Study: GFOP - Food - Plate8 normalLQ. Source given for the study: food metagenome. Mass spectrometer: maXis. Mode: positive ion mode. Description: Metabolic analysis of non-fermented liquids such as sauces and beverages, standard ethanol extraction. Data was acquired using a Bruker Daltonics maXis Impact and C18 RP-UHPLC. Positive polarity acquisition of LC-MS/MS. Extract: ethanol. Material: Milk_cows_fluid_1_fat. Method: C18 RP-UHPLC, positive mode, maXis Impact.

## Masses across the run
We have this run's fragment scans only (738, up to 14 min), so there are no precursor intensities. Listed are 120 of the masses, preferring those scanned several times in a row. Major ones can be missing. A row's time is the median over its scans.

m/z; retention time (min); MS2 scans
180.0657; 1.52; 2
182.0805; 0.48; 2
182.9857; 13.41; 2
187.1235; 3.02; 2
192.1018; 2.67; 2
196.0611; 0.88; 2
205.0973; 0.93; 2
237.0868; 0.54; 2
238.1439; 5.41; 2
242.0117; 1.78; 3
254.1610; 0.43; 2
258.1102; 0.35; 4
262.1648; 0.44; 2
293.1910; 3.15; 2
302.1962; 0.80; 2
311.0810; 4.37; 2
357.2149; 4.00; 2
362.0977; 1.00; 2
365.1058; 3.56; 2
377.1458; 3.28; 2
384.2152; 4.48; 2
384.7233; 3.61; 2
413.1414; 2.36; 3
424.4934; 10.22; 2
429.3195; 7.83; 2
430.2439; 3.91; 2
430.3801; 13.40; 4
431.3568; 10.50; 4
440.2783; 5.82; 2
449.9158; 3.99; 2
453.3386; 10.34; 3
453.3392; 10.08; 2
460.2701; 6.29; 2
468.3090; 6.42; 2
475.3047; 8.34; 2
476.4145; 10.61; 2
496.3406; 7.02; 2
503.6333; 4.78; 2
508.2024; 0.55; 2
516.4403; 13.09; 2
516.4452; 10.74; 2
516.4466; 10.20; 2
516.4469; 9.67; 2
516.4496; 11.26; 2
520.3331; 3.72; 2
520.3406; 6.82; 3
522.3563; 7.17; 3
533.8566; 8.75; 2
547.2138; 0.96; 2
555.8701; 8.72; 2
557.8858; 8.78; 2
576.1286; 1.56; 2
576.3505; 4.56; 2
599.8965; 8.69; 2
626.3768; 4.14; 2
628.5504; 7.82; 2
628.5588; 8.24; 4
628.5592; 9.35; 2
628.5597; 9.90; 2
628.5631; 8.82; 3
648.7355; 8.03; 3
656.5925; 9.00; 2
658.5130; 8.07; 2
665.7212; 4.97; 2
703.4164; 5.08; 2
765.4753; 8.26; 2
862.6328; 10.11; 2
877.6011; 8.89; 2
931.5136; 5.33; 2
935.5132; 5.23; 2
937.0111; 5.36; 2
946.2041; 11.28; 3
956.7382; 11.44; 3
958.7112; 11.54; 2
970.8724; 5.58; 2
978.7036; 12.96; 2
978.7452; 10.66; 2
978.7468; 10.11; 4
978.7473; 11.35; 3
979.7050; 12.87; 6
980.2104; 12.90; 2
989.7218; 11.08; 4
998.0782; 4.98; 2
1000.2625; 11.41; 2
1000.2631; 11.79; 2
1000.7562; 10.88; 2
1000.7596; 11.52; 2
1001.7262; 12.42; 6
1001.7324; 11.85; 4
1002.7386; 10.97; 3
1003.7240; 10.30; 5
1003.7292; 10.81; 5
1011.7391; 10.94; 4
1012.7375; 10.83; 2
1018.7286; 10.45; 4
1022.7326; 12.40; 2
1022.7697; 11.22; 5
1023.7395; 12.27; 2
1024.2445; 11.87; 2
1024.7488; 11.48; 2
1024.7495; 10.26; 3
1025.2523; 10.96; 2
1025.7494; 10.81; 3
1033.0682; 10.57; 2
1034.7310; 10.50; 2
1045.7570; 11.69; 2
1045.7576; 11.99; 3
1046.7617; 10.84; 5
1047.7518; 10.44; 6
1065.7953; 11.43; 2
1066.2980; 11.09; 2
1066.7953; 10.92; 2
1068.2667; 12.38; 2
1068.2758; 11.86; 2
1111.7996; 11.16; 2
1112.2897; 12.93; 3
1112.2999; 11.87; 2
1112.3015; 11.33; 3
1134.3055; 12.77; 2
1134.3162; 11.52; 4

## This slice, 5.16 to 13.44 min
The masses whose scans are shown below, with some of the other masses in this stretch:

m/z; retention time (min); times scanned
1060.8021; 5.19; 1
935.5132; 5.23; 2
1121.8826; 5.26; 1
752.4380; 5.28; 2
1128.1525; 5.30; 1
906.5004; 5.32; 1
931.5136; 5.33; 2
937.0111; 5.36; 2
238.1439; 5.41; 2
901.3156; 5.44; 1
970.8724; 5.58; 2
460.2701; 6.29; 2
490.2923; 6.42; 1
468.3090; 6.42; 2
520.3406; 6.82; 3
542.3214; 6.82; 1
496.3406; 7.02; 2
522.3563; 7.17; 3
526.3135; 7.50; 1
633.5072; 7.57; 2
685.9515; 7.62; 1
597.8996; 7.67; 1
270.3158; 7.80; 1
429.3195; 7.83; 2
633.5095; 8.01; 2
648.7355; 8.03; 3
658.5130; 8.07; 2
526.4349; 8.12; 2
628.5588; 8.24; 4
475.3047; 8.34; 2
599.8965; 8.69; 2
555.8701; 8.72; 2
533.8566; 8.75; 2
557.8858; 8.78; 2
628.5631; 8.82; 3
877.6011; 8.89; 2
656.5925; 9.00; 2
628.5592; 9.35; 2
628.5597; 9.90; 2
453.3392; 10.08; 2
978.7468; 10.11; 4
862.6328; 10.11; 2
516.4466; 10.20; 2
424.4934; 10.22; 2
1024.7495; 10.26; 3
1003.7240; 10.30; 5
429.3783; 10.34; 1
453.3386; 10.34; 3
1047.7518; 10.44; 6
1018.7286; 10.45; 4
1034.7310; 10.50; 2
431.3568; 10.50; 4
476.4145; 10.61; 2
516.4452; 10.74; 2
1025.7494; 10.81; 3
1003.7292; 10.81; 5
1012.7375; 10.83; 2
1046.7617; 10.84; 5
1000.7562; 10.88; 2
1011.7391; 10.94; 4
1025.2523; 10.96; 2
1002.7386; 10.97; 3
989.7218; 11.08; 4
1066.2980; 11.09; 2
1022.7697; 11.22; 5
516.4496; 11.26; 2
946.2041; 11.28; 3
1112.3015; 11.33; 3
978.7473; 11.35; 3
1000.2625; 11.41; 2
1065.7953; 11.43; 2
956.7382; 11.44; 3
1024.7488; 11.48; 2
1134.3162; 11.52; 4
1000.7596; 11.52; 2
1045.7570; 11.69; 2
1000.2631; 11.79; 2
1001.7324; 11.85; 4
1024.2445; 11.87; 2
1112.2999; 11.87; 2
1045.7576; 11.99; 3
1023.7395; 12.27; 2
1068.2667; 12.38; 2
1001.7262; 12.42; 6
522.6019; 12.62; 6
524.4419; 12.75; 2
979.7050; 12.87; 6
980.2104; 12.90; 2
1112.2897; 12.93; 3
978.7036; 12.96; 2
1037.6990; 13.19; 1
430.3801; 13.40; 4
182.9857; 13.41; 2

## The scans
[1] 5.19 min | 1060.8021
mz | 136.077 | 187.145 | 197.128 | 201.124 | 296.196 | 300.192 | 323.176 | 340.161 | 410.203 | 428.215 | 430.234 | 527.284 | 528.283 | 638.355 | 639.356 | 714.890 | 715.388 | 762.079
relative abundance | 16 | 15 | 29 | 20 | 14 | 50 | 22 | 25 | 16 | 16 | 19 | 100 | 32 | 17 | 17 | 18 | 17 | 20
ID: Fragments with one fitting formula: 136.077 C8H10NO+. Possible markers: 136.077 (tyrosine immonium).

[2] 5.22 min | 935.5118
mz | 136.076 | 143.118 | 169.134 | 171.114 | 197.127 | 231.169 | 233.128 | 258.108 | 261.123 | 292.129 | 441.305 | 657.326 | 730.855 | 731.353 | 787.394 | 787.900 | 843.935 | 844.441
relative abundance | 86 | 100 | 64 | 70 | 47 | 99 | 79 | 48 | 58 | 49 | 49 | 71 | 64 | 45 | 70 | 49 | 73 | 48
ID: Not annotated.

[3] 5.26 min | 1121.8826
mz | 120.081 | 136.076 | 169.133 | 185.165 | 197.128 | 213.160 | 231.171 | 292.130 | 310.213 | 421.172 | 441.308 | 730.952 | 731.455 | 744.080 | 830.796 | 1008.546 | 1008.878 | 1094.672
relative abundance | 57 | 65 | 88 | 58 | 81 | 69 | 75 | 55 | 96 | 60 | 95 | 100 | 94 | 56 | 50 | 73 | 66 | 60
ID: Fragments with one fitting formula: 136.076 C8H10NO+, 120.081 C8H10N+. Possible markers: 136.076 (tyrosine immonium), 120.081 (phenylalanine immonium).

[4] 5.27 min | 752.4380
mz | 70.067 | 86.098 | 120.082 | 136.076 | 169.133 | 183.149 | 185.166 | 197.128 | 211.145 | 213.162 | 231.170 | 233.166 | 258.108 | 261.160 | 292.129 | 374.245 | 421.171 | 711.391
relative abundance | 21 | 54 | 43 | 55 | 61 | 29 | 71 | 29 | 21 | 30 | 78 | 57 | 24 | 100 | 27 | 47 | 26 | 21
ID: Fragments with one fitting formula: 136.076 C8H10NO+, 120.082 C8H10N+. Possible markers: 136.076 (tyrosine immonium), 120.082 (phenylalanine immonium).

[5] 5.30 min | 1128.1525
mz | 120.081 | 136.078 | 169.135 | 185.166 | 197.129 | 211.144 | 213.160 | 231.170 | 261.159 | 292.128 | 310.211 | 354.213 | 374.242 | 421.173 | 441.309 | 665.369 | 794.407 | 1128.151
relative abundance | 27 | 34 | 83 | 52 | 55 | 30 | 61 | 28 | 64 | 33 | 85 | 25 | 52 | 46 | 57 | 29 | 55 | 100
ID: Fragments with one fitting formula: 169.135 C9H17N2O+, 120.081 C8H10N+. Possible markers: 120.081 (phenylalanine immonium).

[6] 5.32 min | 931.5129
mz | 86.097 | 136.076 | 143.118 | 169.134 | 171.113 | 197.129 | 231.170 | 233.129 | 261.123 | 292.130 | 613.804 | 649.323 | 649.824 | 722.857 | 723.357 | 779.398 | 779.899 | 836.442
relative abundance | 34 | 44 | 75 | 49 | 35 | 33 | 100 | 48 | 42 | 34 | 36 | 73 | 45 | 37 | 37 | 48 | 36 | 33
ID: Fragments with one fitting formula: 143.118 C7H15N2O+, 136.076 C8H10NO+. Possible markers: 136.076 (tyrosine immonium).

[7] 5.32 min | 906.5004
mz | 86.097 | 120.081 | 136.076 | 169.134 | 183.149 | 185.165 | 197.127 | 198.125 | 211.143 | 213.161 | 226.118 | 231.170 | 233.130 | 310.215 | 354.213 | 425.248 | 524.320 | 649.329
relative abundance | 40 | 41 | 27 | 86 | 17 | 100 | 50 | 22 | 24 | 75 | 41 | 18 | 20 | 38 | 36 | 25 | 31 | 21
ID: Fragments with one fitting formula: 120.081 C8H10N+, 86.097 C5H12N+. Possible markers: 120.081 (phenylalanine immonium), 86.097 (leucine or isoleucine immonium).

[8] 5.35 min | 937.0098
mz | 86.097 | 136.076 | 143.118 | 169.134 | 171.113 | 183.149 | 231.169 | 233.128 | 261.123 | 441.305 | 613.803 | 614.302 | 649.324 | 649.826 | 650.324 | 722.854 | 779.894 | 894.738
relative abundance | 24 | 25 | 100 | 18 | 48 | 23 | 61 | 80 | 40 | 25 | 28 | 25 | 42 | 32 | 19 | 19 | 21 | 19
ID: Fragments with one fitting formula: 169.134 C9H17N2O+, 143.118 C7H15N2O+, 86.097 C5H12N+. Possible markers: 86.097 (leucine or isoleucine immonium).

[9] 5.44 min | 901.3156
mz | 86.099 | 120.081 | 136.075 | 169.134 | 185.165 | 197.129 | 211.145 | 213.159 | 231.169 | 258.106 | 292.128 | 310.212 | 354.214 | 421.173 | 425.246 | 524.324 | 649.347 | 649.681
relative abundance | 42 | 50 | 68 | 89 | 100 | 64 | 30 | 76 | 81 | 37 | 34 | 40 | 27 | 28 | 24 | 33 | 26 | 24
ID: Fragments with one fitting formula: 169.134 C9H17N2O+, 120.081 C8H10N+. Possible markers: 120.081 (phenylalanine immonium).

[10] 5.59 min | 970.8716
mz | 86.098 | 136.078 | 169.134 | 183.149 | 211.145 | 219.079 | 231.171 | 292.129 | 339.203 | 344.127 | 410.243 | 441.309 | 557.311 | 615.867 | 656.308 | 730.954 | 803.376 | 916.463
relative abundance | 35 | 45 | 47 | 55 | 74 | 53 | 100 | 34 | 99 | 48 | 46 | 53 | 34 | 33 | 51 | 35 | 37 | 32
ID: Fragments with one fitting formula: 169.134 C9H17N2O+.

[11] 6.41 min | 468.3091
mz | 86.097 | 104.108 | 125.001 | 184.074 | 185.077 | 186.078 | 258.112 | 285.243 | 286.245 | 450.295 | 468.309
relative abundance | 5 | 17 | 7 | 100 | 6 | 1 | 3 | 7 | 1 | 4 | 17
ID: Fragments are those of a lysophosphatidylcholine. Mass fits LPC 14:0, C22H46NO7P, as [M+H]+. The spectrum gives chain length, not branching or attachment site.
Annotated peaks:
86.097 C5H12N+
104.108 C5H14NO+
125.001 C2H6O4P+
184.074 C5H15NO4P+
285.243 C17H33O3+
468.309 C22H47NO7P+ (precursor)

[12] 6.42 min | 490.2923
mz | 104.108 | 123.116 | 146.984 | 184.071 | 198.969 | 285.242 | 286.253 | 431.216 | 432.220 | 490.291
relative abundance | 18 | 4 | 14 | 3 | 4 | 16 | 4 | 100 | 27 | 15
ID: Elutes with scan 11, and together they fit one molecule, C22H46NO7P, as [M+H]+ there and [M+Na]+ here. A weak lead: LPC 14:0, C22H46NO7P, [M+Na]+. (p = 0.69).
Annotated peaks:
104.108 C5H14NO+
146.984 C4H4O4P+
285.242 C17H33O3+
431.216 C19H37NaO7P+ (loss of C3H9N)
490.291 C22H46NNaO7P+ (precursor)

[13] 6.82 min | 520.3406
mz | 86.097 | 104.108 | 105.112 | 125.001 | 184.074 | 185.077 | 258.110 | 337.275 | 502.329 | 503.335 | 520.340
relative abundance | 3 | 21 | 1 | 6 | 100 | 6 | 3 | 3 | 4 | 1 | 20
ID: Fragments are those of a lysophosphatidylcholine. Mass fits LPC 18:2, C26H50NO7P, as [M+H]+.
Annotated peaks:
104.108 C5H14NO+
125.001 C2H6O4P+
184.074 C5H15NO4P+
502.329 C26H49NO6P+ (loss of H2O)
520.340 C26H51NO7P+ (precursor)

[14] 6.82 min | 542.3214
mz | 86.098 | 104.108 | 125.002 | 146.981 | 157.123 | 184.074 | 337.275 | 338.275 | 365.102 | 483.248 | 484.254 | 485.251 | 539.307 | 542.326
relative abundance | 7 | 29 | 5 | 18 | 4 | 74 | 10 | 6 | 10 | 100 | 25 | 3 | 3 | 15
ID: Elutes with scan 13, and together they fit one molecule, C26H50NO7P, as [M+H]+ there and [M+Na]+ here. Probably LPC 18:2, C26H50NO7P, as [M+Na]+. (p = 0.81).
Annotated peaks:
104.108 C5H14NO+
337.275 C21H37O3+
483.248 C23H41NaO7P+ (loss of C3H9N)
542.326 C26H50NNaO7P+ (precursor)

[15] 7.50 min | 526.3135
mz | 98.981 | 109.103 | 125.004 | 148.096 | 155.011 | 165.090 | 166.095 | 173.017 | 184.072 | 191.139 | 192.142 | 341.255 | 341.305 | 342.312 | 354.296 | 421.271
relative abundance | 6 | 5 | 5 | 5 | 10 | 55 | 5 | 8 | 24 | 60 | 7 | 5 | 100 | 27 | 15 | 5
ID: Ion formula C24H49NO9P+; adduct and structure open. A better scan would help confirm this.

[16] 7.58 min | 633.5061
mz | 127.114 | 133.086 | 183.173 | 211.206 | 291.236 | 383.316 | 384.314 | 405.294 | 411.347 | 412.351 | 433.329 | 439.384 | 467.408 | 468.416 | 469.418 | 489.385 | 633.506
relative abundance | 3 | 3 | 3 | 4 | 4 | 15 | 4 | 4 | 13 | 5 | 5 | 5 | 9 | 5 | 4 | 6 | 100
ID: Best ion formula, uncertain: C37H70NaO6+. The call may need more than this one scan. (p = 0.73).
Annotated peaks:
211.206 C14H27O+
433.329 C25H46NaO4+
467.408 C27H56NaO4+
633.506 C37H70NaO6+ (precursor)

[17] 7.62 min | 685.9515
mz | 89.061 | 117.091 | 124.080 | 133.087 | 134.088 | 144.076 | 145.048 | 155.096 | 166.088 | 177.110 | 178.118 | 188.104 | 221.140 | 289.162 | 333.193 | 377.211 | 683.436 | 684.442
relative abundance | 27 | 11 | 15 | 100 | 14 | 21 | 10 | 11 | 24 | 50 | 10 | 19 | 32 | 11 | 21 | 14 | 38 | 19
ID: Fragments with one fitting formula: 117.091 C6H13O2+.

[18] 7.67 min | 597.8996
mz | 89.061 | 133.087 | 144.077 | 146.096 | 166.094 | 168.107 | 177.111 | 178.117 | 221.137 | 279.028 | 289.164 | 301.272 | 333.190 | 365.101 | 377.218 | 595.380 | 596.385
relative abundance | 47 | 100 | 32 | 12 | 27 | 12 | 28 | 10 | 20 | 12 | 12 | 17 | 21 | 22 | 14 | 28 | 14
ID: Fragments with one fitting formula: 144.077 C5H10N3O2+.

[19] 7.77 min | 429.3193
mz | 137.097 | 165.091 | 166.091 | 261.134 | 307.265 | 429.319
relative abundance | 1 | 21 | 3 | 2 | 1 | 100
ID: Ranked ion formulas (unconfirmed): C24H45O6+ 0.11.

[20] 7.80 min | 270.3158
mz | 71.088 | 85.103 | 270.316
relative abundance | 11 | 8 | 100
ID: Ion formula C18H40N+; adduct and structure open. A better scan would help confirm this.

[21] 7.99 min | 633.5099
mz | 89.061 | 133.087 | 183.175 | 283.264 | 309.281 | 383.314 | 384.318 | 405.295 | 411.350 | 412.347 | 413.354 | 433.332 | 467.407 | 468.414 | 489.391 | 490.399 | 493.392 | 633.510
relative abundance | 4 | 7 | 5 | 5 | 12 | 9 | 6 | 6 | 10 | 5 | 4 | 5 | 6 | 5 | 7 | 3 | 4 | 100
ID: Unknown.

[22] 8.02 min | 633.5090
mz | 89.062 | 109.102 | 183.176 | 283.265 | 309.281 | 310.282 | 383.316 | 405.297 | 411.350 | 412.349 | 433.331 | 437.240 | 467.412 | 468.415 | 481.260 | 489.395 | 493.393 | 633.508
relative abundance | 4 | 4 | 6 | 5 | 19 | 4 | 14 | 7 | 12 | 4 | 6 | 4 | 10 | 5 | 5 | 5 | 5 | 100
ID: Fragments with one fitting formula: 109.102 C8H13+.

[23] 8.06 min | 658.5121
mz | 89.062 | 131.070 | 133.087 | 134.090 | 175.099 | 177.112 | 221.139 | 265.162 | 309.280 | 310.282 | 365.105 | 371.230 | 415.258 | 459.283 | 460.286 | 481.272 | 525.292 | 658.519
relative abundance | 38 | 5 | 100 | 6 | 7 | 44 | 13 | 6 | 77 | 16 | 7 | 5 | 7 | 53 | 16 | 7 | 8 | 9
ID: Likely formula C33H68O11 ([M+NH4]+, ion C33H72NO11+). (p = 0.87).
Ranked candidates for C33H68O11 [M+NH4]+:
CCCCCCCCCCCC(C)OCCOCCOCCOCCOCCOCCOCCOCCOCCOCCO: 13%
C13-Alcohol-10-ethoxylate, CCCCCCCCCCCCCOCCOCCOCCOCCOCCOCCOCCOCCOCCOCCO: 11%
none of these: 76%
Annotated peaks:
131.070 C6H11O3+
177.112 C8H17O4+
221.139 C10H21O5+
309.280 C20H37O2+
371.230 C16H35O9+
459.283 C20H43O11+
658.519 C33H72NO11+ (precursor)

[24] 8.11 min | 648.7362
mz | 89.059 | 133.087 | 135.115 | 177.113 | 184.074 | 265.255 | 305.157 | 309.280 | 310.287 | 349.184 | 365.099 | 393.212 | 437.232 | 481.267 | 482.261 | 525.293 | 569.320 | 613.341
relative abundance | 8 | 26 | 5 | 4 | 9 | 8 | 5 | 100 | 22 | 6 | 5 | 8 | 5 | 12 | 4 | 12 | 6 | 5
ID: Fragments with one fitting formula: 89.059 C4H9O2+.

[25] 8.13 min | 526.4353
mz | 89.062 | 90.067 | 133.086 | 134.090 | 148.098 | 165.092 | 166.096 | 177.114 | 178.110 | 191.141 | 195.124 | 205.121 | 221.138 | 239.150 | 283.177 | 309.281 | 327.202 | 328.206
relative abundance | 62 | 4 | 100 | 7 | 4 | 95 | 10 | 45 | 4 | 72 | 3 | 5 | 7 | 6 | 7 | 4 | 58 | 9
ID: Fragments with one fitting formula: 165.092 C10H13O2+.

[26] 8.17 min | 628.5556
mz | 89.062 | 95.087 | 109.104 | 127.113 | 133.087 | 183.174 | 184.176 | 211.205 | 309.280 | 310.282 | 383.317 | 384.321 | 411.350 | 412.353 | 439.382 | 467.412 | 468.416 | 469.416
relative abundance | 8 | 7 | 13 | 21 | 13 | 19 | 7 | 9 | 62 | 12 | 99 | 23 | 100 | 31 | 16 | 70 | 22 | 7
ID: No annotation.

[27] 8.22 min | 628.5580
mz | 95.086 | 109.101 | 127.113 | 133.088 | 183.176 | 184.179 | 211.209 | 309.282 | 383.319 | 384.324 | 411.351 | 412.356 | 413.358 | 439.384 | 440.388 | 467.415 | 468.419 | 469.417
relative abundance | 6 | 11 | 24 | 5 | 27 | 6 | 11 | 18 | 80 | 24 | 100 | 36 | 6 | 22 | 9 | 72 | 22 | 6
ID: Fragments with one fitting formula: 109.101 C8H13+, 95.086 C7H11+.

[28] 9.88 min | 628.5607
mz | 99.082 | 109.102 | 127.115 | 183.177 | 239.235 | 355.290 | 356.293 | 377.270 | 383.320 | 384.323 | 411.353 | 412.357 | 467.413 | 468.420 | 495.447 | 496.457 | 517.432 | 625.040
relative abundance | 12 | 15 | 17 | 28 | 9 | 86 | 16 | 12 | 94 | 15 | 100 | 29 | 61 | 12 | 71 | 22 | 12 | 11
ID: Fragments with one fitting formula: 109.102 C8H13+.

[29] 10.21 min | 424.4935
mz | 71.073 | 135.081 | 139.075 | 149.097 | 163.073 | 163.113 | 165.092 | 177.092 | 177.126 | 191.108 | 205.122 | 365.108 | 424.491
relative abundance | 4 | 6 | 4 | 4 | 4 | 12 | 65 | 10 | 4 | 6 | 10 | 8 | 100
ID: Fragments with one fitting formula: 165.092 C10H13O2+, 135.081 C9H11O+.

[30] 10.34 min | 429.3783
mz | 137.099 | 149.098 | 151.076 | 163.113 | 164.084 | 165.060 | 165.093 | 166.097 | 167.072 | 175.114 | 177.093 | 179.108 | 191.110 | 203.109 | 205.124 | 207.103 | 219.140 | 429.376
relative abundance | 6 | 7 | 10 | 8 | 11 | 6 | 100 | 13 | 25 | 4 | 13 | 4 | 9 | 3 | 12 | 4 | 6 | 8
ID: Fragments with one fitting formula: 163.113 C11H15O+, 151.076 C9H11O2+.

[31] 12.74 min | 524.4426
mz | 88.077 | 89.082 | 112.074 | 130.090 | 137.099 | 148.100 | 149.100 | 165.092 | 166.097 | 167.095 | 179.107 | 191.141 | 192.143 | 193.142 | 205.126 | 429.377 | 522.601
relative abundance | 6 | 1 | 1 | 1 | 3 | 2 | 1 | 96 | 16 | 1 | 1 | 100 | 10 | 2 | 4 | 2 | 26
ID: Fragments with one fitting formula: 165.092 C10H13O2+, 88.077 C4H10NO+.

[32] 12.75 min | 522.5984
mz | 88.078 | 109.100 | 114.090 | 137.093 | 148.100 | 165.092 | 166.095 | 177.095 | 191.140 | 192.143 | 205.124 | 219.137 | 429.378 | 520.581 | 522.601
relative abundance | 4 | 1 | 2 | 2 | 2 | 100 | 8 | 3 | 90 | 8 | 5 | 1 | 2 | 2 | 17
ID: Ion formula C36H76N+; adduct and structure open. A better scan would help confirm this. Much of the strong signal is not assigned to this ion.

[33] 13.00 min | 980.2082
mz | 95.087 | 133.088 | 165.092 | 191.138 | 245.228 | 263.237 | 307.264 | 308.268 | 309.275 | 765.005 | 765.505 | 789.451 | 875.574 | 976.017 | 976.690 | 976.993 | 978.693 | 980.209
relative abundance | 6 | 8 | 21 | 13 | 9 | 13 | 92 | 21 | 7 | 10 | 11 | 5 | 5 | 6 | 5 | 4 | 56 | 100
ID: Fragments with one fitting formula: 165.092 C10H13O2+, 95.087 C7H11+.

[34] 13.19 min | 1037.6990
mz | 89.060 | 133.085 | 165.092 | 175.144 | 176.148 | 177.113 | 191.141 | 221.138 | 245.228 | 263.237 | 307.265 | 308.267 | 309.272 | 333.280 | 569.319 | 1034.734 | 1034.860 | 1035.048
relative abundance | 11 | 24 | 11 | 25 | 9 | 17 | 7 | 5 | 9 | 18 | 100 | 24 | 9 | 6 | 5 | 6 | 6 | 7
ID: Fragments with one fitting formula: 165.092 C10H13O2+, 89.060 C4H9O2+.

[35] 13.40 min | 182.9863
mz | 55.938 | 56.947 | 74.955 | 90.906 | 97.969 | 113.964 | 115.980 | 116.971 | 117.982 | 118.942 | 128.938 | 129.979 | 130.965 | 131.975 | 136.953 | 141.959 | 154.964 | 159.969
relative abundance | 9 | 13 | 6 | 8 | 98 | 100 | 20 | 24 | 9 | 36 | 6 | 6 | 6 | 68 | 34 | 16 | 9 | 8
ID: Likely inorganic or metal-containing ion. (p = 0.80)

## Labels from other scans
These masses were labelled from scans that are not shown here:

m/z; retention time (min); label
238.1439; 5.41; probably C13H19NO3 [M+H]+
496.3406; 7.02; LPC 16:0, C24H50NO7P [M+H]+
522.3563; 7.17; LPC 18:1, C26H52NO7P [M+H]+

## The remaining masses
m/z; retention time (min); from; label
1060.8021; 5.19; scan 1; unlabelled
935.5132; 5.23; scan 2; unlabelled
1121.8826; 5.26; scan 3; unlabelled
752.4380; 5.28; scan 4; unlabelled
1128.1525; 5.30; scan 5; unlabelled
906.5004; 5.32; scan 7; unlabelled
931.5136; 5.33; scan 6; unlabelled
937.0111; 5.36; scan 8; unlabelled
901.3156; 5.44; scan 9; unlabelled
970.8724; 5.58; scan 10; unlabelled
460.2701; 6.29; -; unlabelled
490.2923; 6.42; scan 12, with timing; probably [M+Na]+ of the molecule that gives 468.3090 (LPC 14:0)
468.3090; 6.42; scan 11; LPC 14:0, C22H46NO7P [M+H]+
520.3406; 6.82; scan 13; LPC 18:2, C26H50NO7P [M+H]+
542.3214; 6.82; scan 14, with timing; probably [M+Na]+ of the molecule that gives 520.3406 (LPC 18:2)
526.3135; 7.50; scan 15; probably C24H49NO9P+
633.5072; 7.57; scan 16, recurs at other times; tentatively C37H70NaO6+ (perhaps background, or a peak's tail)
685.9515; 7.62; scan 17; unlabelled
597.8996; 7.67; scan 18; unlabelled
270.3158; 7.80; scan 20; probably C18H40N+
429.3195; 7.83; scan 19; unlabelled
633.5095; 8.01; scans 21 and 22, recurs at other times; unlabelled (perhaps background, or a peak's tail)
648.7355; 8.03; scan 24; unlabelled
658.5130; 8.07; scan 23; probably C33H68O11 [M+NH4]+
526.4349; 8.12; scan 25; unlabelled
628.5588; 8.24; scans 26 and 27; unlabelled
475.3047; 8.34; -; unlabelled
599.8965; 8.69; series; likely an ethoxylated polymer, one of a series 44.026 Da apart in neutral mass
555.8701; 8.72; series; likely an ethoxylated polymer, one of a series 44.026 Da apart in neutral mass
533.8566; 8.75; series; likely an ethoxylated polymer, one of a series 44.026 Da apart in neutral mass
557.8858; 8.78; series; likely an ethoxylated polymer, one of a series 44.026 Da apart in neutral mass
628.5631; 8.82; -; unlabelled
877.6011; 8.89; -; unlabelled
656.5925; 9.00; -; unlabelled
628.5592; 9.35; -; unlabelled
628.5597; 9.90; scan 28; unlabelled
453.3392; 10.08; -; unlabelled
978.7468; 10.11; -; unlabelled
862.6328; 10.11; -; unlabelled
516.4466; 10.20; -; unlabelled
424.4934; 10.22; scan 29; unlabelled
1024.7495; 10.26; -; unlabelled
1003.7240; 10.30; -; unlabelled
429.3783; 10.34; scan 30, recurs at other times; unlabelled (perhaps background, or a peak's tail)
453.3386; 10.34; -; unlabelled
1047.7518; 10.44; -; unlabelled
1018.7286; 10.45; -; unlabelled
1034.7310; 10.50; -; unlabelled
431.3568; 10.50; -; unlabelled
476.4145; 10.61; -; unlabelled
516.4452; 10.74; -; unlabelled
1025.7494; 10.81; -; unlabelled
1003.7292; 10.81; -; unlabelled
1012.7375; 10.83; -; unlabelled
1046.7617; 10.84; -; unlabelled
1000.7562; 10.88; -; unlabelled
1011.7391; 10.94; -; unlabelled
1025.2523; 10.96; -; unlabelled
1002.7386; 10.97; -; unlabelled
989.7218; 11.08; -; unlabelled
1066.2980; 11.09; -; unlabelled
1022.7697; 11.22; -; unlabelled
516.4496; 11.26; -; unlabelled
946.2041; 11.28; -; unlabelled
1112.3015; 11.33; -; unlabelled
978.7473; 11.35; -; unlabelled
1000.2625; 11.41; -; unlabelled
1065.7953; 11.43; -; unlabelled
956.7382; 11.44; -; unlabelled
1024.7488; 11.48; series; likely an ethoxylated polymer, one of a series 44.026 Da apart in neutral mass
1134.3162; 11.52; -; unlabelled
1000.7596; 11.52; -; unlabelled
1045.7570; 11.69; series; likely an ethoxylated polymer, one of a series 44.026 Da apart in neutral mass
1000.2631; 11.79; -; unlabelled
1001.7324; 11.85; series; likely an ethoxylated polymer, one of a series 44.026 Da apart in neutral mass
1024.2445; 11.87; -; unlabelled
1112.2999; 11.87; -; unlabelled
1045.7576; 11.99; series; likely an ethoxylated polymer, one of a series 44.026 Da apart in neutral mass
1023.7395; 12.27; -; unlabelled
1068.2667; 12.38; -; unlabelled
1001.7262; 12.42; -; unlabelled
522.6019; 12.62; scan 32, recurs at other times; probably C36H76N+ (the spectrum may be mixed) (perhaps background, or a peak's tail)
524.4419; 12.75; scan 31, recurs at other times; unlabelled (perhaps background, or a peak's tail)
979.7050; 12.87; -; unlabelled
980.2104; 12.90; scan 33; unlabelled
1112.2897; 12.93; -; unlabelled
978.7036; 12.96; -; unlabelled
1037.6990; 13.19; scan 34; unlabelled
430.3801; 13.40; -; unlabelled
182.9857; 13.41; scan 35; probably an inorganic or metal-containing ion

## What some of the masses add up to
- At 6.42 min, 2 masses probably come from one molecule, LPC 14:0 (C22H46NO7P): 468.3090 [M+H]+ and 490.2923 [M+Na]+.
- At 6.82 min, 2 masses probably come from one molecule, LPC 18:2 (C26H50NO7P): 520.3406 [M+H]+ and 542.3214 [M+Na]+.